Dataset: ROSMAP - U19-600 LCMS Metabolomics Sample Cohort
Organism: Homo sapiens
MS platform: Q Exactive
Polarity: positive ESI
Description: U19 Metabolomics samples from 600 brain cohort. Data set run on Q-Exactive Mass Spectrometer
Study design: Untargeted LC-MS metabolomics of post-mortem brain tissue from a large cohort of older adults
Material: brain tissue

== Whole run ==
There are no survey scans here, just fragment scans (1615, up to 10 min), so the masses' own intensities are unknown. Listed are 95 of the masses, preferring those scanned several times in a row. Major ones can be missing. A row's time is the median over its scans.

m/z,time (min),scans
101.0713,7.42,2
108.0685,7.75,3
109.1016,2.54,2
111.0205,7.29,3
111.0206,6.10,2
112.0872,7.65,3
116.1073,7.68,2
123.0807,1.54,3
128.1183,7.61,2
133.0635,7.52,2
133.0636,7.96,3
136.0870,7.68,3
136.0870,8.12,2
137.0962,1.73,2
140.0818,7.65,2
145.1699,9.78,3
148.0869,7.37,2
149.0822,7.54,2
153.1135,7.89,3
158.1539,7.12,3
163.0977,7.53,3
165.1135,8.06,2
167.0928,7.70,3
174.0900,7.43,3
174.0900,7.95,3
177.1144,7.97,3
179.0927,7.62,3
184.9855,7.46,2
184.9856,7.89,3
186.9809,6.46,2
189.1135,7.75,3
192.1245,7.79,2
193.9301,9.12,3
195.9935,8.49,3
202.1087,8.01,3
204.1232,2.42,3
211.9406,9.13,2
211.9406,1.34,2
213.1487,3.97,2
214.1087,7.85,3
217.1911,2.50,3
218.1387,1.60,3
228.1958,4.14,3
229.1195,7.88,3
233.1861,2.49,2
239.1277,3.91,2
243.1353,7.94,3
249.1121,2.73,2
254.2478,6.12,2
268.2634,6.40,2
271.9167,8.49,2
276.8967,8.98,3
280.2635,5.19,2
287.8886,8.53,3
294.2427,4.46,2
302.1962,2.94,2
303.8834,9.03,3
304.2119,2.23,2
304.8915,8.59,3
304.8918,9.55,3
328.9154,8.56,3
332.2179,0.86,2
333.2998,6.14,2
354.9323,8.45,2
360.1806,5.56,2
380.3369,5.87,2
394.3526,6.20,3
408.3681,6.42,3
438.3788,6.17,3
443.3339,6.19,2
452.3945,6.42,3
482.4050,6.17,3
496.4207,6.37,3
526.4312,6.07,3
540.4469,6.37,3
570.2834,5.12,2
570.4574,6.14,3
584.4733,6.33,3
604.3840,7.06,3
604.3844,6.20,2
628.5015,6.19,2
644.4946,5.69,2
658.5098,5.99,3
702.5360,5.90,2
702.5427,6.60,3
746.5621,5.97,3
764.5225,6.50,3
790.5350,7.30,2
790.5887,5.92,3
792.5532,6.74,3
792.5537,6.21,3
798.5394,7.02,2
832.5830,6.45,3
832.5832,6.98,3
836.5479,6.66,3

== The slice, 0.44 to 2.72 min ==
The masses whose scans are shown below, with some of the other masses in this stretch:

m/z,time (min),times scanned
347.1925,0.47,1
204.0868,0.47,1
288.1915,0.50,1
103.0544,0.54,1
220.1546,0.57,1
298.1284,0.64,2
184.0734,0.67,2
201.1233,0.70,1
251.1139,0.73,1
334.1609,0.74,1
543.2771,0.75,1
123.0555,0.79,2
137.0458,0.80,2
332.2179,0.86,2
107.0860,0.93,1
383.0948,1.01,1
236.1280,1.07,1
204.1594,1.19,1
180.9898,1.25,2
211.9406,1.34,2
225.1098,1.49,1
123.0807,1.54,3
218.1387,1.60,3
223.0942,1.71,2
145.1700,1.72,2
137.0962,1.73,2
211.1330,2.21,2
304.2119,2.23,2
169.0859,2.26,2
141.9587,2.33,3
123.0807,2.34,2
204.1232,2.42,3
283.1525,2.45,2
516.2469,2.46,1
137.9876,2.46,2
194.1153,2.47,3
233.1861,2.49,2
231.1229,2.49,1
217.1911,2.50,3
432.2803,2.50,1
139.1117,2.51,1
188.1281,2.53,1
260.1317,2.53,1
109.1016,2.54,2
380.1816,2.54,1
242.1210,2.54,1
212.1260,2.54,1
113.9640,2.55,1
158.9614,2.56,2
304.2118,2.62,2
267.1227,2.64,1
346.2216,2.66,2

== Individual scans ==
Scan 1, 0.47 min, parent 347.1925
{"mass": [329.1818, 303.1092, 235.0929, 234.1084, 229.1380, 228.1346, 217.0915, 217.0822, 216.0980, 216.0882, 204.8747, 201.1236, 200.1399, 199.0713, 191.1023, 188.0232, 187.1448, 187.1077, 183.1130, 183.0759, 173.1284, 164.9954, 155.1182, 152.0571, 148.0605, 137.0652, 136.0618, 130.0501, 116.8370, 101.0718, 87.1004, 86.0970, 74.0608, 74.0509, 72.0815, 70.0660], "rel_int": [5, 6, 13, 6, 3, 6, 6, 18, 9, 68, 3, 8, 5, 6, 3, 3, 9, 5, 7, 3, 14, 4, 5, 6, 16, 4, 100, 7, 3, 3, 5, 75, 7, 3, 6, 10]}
C14H27N4O6+; most likely C14H26N4O6 as [M+H]+. No structure assigned.

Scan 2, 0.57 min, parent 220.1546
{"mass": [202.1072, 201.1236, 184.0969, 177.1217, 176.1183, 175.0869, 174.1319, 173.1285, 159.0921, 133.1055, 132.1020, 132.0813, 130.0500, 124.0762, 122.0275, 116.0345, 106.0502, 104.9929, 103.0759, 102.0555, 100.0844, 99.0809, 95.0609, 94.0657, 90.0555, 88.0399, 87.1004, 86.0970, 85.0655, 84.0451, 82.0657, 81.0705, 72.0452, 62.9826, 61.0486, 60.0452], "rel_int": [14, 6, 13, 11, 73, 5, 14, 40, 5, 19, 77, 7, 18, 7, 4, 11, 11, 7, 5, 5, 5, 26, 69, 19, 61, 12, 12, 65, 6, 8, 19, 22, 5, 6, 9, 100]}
Tentative composition C10H22NO4+. Confidence 0.78.
Annotated peaks:
60.0452: C2H6NO+ (C8H16O3 lost)
72.0452: C3H6NO+ (C7H16O3 lost)
81.0705: C6H9+
82.0657: C5H8N+
84.0451: C4H6NO+
85.0655: C5H9O+ (C5H13NO3 lost)
86.0970: C5H12N+ (C5H10O4 lost)
88.0399: C3H6NO2+ (C7H16O2 lost)
90.0555: C3H8NO2+ (C7H14O2 lost)
94.0657: C6H8N+
99.0809: C6H11O+ (C4H11NO3 lost)
102.0555: C4H8NO2+ (C6H14O2 lost)
103.0759: C5H11O2+ (C5H11NO2 lost)
106.0502: C3H8NO3+ (C7H14O lost)
116.0345: C4H6NO3+
124.0762: C7H10NO+
132.0813: C9H10N+
132.1020: C6H14NO2+ (C4H8O2 lost)

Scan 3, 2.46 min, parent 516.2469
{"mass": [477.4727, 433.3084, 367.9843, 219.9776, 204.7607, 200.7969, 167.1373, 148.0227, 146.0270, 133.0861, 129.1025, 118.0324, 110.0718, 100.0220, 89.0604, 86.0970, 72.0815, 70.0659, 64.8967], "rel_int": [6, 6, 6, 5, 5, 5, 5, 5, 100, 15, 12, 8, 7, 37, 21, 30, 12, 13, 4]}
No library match. No formula scored well. Fragments with one fitting formula: 133.0861 C6H13O3+, 129.1025 C6H13N2O+, 110.0718 C5H8N3+, 89.0604 C4H9O2+, 86.0970 C5H12N+.

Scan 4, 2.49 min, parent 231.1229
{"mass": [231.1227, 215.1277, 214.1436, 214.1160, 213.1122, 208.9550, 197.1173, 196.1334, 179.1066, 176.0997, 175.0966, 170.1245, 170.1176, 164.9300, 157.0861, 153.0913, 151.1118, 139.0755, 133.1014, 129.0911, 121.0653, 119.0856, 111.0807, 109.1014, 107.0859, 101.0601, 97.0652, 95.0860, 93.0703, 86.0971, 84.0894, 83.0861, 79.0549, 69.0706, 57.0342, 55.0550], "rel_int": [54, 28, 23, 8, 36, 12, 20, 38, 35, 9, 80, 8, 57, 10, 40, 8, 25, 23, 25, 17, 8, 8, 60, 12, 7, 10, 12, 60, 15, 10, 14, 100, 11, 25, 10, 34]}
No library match. No formula scored well. Precursor loses H2O to 213.1122, C6H10O5 to 69.0706. Fragments with one fitting formula: 170.1176 C9H16NO2+, 157.0861 C8H13O3+, 153.0913 C9H13O2+, 151.1118 C10H15O+, 129.0911 C7H13O2+, 111.0807 C7H11O+, 109.1014 C8H13+, 107.0859 C8H11+, 101.0601 C5H9O2+, 97.0652 C6H9O+, 95.0860 C7H11+, 93.0703 C7H9+, 83.0861 C6H11+.

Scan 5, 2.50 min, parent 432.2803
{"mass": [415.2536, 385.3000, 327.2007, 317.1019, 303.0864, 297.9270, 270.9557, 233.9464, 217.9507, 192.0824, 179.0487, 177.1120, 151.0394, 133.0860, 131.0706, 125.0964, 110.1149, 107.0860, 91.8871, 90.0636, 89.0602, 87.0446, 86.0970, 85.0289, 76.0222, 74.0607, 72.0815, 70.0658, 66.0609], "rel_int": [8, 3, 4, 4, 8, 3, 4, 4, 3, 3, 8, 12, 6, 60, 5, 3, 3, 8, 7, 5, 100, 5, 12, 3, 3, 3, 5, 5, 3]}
[M+NH4]+ of C18H38O10, probably Nonaethylene glycol, OCCOCCOCCOCCOCCOCCOCCOCCOCCO. Confidence 0.83.
Ranked candidates for C18H38O10 [M+NH4]+:
Nonaethylene glycol, OCCOCCOCCOCCOCCOCCOCCOCCOCCO: 0.83
none of these: 0.17
Annotated peaks:
87.0446: C4H7O2+
89.0602: C4H9O2+
107.0860: C8H11+
131.0706: C6H11O3+
133.0860: C6H13O3+
151.0394: C8H7O3+
177.1120: C8H17O4+
415.2536: C18H39O10+ (NH3 lost)

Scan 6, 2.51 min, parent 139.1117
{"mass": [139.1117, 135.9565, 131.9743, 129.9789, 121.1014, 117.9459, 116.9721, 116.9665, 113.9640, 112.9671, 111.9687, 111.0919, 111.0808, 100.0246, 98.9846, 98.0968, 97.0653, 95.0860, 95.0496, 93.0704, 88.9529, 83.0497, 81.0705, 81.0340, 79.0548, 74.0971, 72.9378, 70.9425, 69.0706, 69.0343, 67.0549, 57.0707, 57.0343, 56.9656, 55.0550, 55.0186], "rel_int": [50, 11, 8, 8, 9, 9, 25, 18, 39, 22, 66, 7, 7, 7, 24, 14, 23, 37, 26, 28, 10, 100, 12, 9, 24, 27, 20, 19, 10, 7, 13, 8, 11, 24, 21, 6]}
C9H15O+; most likely C9H14O as [M+H]+. No structure assigned.

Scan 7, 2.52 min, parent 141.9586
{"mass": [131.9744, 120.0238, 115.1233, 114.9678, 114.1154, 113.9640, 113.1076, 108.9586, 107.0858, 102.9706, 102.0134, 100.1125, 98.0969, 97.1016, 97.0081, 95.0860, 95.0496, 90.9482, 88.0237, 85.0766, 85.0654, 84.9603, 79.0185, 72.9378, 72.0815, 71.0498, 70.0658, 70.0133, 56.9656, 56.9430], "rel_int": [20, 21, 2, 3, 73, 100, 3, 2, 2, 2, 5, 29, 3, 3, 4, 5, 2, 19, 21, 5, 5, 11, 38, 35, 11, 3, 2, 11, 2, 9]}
Reads as iron adduct ion (FeC3H4NO2+). Confidence 0.97.

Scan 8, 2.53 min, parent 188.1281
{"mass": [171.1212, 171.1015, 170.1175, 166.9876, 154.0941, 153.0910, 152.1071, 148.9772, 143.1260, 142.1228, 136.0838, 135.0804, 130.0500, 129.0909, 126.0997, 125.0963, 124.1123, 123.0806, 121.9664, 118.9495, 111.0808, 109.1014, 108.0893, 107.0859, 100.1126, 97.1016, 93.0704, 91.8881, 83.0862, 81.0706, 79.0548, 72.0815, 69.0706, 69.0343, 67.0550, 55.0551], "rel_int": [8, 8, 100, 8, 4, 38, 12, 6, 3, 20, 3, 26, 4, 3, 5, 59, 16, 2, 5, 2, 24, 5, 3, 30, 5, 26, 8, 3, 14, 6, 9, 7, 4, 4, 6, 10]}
[M+H]+ of C9H17NO3; best candidate, uncertain: 9-amino-9-oxononanoic acid, NC(=O)CCCCCCCC(=O)O. Confidence 0.51. Class: Fatty Acyls.
Ranked candidates for C9H17NO3 [M+H]+:
9-amino-9-oxononanoic acid, NC(=O)CCCCCCCC(=O)O: 0.51
8-amino-7-oxononanoic acid, CC(N)C(=O)CCCCCC(=O)O: 0.07
8-amino-2-methyl-8-oxooctanoic acid, CC(CCCCCC(N)=O)C(=O)O: 0.05
none of these: 0.37
Annotated peaks:
55.0551: C4H7+ (C5H11NO3 lost)
67.0550: C5H7+ (C4H11NO3 lost)
69.0706: C5H9+ (C4H9NO3 lost)
72.0815: C4H10N+ (C5H8O3 lost)
79.0548: C6H7+
81.0706: C6H9+ (C3H9NO3 lost)
83.0862: C6H11+ (C3H7NO3 lost)
93.0704: C7H9+
97.1016: C7H13+ (C2H5NO3 lost)
100.1126: C6H14N+ (C3H4O3 lost)
107.0859: C8H11+
109.1014: C8H13+ (CH5NO3 lost)
111.0808: C7H11O+ (C2H7NO2 lost)
124.1123: C8H14N+ (CH2O2 + H2O lost)
125.0963: C8H13O+ (CH5NO2 lost)
130.0500: C5H8NO3+ (C4H10 lost)
135.0804: C9H11O+ (2 H2O + NH3 lost)
142.1228: C8H16NO+ (CH2O2 lost)
152.1071: C9H14NO+ (2 H2O lost)
153.0910: C9H13O2+ (H2O + NH3 lost)
170.1175: C9H16NO2+ (H2O lost)
171.1015: C9H15O3+ (NH3 lost)

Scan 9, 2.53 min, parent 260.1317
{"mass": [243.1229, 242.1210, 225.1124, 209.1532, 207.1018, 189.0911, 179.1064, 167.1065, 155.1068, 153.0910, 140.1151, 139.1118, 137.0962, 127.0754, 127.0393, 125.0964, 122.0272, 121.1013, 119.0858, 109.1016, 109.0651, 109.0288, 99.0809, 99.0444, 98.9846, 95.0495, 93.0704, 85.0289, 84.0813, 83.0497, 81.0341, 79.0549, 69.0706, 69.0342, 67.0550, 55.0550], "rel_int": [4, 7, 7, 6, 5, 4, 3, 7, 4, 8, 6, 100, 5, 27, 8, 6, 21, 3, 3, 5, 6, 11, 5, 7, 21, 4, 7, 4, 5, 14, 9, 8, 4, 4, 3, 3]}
C12H22NO3S+; most likely C12H21NO3S as [M+H]+. No structure assigned. Confidence 0.78.
Annotated peaks:
79.0549: C6H7+ (C6H15NO3S lost)
81.0341: C5H5O+ (C7H17NO2S lost)
83.0497: C5H7O+ (C7H15NO2S lost)
84.0813: C5H10N+ (C7H12O3S lost)
93.0704: C7H9+ (C5H13NO3S lost)
99.0444: C5H7O2+ (C7H15NOS lost)
99.0809: C6H11O+ (C6H11NO2S lost)
109.0288: C6H5O2+
109.0651: C7H9O+ (C5H13NO2S lost)
109.1016: C8H13+ (C4H9NO3S lost)
122.0272: C3H8NO2S+ (C9H14O lost)
125.0964: C8H13O+ (C4H9NO2S lost)
127.0393: C6H7O3+ (C6H15NS lost)
127.0754: C7H11O2+ (C5H11NOS lost)
137.0962: C9H13O+ (C3H9NO2S lost)
139.1118: C9H15O+ (C3H7NO2S lost)
153.0910: C9H13O2+ (C3H9NOS lost)
155.1068: C9H15O2+ (C3H7NOS lost)
167.1065: C10H15O2+ (C2H7NOS lost)
242.1210: C12H20NO2S+ (H2O lost)

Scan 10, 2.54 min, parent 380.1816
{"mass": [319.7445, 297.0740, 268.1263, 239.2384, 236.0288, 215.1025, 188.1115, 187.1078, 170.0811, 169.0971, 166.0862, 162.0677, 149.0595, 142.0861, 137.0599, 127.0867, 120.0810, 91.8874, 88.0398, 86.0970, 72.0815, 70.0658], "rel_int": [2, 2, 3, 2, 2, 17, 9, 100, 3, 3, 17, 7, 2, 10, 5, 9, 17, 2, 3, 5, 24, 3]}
[M+H]+ of C18H25N3O6; a weak lead is Asp-Val-Phe, CC(C)C(NC(=O)C(N)CC(=O)O)C(=O)NC(Cc1ccccc1)C(=O)O or something close to it. Confidence 0.67.
Annotated peaks:
72.0815: C4H10N+
86.0970: C5H12N+
120.0810: C8H10N+
127.0867: C6H11N2O+
137.0599: C8H9O2+
142.0861: C7H12NO2+
166.0862: C9H12NO2+
187.1078: C8H15N2O3+ (C10H11NO3 lost)
215.1025: C9H15N2O4+ (C9H11NO2 lost)

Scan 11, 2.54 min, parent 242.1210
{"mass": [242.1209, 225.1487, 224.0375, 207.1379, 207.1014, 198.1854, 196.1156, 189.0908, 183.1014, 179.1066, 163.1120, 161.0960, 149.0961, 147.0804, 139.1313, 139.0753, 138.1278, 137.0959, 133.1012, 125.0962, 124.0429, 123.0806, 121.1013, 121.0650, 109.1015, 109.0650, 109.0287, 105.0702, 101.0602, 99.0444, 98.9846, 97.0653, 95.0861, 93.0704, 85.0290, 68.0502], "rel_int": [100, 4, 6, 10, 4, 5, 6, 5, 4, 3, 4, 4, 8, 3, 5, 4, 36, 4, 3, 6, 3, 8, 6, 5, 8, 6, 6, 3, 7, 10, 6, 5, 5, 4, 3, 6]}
Comes out with scan 9, and the two masses fit one molecule, C12H21NO3S, as [M+H]+ there and [M+H-H2O]+ here. So this ion is probably C12H20NO2S+.
Annotated peaks:
68.0502: C4H6N+ (C8H14O2S lost)
85.0290: C4H5O2+ (C8H15NS lost)
93.0704: C7H9+ (C5H11NO2S lost)
95.0861: C7H11+ (C5H9NO2S lost)
97.0653: C6H9O+ (C6H11NOS lost)
99.0444: C5H7O2+ (C7H13NS lost)
101.0602: C5H9O2+ (C7H11NS lost)
105.0702: C8H9+ (C4H11NO2S lost)
109.0287: C6H5O2+ (C6H15NS lost)
109.0650: C7H9O+ (C5H11NOS lost)
109.1015: C8H13+ (C4H7NO2S lost)
121.0650: C8H9O+ (C4H11NOS lost)
121.1013: C9H13+ (C3H7NO2S lost)
123.0806: C8H11O+ (C4H9NOS lost)
124.0429: C3H10NO2S+ (C9H10 lost)
125.0962: C8H13O+ (C4H7NOS lost)
133.1012: C10H13+ (C2H7NO2S lost)
137.0959: C9H13O+ (C3H7NOS lost)
138.1278: C9H16N+ (C3H4O2S lost)
139.0753: C8H11O2+ (C4H9NS lost)
147.0804: C10H11O+
149.0961: C10H13O+ (C2H7NOS lost)
161.0960: C11H13O+
163.1120: C11H15O+ (CH5NOS lost)
179.1066: C11H15O2+ (CH5NS lost)
196.1156: C11H18NS+ (CH2O2 lost)
242.1209: C12H20NO2S+ precursor

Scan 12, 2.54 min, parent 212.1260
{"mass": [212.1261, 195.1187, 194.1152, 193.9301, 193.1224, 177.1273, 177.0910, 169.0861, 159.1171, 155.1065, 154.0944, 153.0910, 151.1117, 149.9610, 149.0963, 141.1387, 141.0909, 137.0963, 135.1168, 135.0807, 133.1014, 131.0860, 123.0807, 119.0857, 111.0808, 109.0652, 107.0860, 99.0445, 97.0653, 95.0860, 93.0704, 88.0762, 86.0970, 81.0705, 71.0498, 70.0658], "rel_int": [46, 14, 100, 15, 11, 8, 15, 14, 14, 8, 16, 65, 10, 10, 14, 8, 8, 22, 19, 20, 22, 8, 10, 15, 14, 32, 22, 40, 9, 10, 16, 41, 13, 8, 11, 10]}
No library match. Ranked ion formulas (unconfirmed): C9H19NNaO3+, score 0.09. Precursor loses H2O to 194.1152. Fragments with one fitting formula: 88.0762 C4H10NO+, 86.0970 C5H12N+.

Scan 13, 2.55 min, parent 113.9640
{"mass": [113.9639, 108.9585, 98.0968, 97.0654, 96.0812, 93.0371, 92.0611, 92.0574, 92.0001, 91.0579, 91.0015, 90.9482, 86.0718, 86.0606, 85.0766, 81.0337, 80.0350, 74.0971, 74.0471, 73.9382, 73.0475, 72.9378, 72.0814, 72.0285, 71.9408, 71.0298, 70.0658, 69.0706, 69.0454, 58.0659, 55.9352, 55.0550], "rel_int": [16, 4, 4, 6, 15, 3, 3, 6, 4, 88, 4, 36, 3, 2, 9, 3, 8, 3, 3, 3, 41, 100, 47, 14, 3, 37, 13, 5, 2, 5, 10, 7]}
Reads as iron adduct ion (FeC2H4NO+). This scan alone may not settle the call. Confidence 0.95.

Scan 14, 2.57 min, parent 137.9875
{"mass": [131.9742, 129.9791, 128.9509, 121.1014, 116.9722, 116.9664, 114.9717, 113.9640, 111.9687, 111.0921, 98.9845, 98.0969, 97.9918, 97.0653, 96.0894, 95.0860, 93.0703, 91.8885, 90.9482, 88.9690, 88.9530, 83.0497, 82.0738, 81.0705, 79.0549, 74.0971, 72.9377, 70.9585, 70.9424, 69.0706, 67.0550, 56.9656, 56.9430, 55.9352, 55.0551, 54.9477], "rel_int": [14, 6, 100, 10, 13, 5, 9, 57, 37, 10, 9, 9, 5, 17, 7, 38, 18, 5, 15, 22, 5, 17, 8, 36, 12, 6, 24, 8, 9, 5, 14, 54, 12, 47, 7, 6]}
Reads as inorganic or metal-containing ion. Confidence 0.80.

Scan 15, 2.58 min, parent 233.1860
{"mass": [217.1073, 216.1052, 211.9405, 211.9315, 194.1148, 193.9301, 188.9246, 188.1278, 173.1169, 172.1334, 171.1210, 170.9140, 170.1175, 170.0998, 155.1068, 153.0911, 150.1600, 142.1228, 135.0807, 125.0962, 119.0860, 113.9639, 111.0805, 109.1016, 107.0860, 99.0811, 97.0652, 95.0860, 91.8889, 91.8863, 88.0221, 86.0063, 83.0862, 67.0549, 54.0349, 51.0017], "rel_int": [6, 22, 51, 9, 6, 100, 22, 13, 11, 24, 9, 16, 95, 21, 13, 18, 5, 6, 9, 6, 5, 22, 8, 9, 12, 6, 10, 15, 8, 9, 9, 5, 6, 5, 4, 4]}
Tentative composition C11H25N2O3+. This ion alone may not settle the call. Much of the strong signal is not assigned to this ion.

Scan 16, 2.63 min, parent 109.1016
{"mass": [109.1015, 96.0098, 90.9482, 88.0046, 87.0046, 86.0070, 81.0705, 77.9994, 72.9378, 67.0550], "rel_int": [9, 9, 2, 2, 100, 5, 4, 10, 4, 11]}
Ion formula C8H13+; adduct and structure open. This scan alone may not settle the call. Much of the strong signal is not assigned to this ion.

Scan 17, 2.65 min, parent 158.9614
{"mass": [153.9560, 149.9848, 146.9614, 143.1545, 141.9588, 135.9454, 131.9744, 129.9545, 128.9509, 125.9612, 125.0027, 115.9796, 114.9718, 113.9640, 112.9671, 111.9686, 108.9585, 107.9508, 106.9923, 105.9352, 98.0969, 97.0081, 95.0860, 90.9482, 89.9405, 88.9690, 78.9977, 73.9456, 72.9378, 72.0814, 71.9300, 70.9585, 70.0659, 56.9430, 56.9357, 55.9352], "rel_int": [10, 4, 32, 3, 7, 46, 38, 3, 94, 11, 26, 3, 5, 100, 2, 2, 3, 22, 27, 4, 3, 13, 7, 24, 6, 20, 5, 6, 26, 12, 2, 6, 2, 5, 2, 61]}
Reads as salt cluster ion. Confidence 0.80.

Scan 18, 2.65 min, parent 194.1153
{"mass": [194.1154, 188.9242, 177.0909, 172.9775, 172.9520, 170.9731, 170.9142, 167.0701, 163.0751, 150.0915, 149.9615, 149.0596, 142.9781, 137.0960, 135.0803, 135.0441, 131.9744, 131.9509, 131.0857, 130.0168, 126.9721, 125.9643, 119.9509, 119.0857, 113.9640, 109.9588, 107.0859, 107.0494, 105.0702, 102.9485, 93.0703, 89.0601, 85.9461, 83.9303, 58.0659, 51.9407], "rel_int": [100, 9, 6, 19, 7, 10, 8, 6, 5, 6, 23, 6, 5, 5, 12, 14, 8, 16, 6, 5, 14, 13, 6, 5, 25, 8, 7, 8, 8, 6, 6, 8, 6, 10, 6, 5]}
Reads as inorganic or metal-containing ion. This scan alone may not settle the call. Confidence 0.78.

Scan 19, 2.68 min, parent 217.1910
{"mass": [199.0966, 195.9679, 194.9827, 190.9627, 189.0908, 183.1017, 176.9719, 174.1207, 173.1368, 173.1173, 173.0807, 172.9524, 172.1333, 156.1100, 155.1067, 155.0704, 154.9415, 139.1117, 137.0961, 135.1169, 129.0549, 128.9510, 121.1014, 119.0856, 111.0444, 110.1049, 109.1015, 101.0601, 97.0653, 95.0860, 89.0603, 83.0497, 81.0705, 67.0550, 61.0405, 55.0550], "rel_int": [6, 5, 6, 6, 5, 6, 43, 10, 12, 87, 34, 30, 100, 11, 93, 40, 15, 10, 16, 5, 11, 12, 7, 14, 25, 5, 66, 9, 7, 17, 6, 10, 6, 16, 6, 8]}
The ion at 109.1015 would be the monomer if this is a proton-bound dimer. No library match. No formula scored well. Precursor loses C2H7N to 172.1333. Fragments with one fitting formula: 172.1333 C9H18NO2+, 101.0601 C5H9O2+, 89.0603 C4H9O2+.

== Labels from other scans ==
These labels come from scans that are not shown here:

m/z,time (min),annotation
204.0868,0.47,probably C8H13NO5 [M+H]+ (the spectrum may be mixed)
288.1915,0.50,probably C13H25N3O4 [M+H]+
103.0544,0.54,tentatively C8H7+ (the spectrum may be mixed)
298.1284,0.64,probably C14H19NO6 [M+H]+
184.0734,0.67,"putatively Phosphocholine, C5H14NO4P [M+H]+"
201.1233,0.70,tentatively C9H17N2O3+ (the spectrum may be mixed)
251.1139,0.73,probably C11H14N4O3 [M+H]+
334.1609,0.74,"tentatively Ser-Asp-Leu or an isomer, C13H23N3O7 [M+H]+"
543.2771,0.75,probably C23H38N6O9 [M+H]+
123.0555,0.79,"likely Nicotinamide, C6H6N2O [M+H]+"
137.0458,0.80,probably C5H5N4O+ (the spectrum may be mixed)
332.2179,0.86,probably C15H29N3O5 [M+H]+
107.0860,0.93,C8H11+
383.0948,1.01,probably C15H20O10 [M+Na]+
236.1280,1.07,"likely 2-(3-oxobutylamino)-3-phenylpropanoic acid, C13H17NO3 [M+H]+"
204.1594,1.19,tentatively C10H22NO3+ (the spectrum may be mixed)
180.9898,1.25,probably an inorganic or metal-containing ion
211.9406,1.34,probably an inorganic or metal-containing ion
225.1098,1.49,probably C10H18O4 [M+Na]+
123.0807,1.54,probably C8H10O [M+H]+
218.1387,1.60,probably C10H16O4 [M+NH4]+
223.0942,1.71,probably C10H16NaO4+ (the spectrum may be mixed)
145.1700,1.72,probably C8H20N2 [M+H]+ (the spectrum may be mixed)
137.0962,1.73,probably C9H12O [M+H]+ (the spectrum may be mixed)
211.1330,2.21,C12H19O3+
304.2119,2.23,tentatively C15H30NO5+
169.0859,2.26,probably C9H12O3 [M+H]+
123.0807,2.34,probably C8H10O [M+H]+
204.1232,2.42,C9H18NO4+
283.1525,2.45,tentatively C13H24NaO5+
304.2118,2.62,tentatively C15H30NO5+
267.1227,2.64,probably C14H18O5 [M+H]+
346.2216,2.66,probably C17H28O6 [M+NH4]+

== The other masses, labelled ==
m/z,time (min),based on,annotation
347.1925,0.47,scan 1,probably C14H26N4O6 [M+H]+
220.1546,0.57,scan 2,tentatively C10H22NO4+
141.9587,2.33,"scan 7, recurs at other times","probably an iron adduct ion (perhaps background, or a peak's tail)"
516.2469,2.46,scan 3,not assigned
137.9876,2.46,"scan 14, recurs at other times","probably an inorganic or metal-containing ion (perhaps background, or a peak's tail)"
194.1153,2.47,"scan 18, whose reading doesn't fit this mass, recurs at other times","not assigned (perhaps background, or a peak's tail)"
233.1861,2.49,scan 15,tentatively C11H25N2O3+ (the spectrum may be mixed)
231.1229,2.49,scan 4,not assigned
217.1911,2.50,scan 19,not assigned
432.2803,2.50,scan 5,"likely Nonaethylene glycol, C18H38O10 [M+NH4]+, usually a lab contaminant"
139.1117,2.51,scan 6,probably C9H14O [M+H]+
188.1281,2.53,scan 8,"tentatively 9-amino-9-oxononanoic acid, C9H17NO3 [M+H]+"
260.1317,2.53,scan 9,probably C12H21NO3S [M+H]+
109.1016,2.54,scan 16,probably C8H13+ (the spectrum may be mixed)
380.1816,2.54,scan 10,"tentatively Asp-Val-Phe or an isomer, C18H25N3O6 [M+H]+"
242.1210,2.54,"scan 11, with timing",probably [M+H-H2O]+ of the molecule that gives 260.1317 (C12H21NO3S)
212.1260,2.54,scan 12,not assigned
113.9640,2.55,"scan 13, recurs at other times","probably an iron adduct ion (perhaps background, or a peak's tail)"
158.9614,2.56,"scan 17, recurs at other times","probably a salt cluster ion (perhaps background, or a peak's tail)"

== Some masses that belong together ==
- At 2.53 min, 2 masses probably come from one molecule, C12H21NO3S: 260.1317 [M+H]+ and 242.1210 [M+H-H2O]+.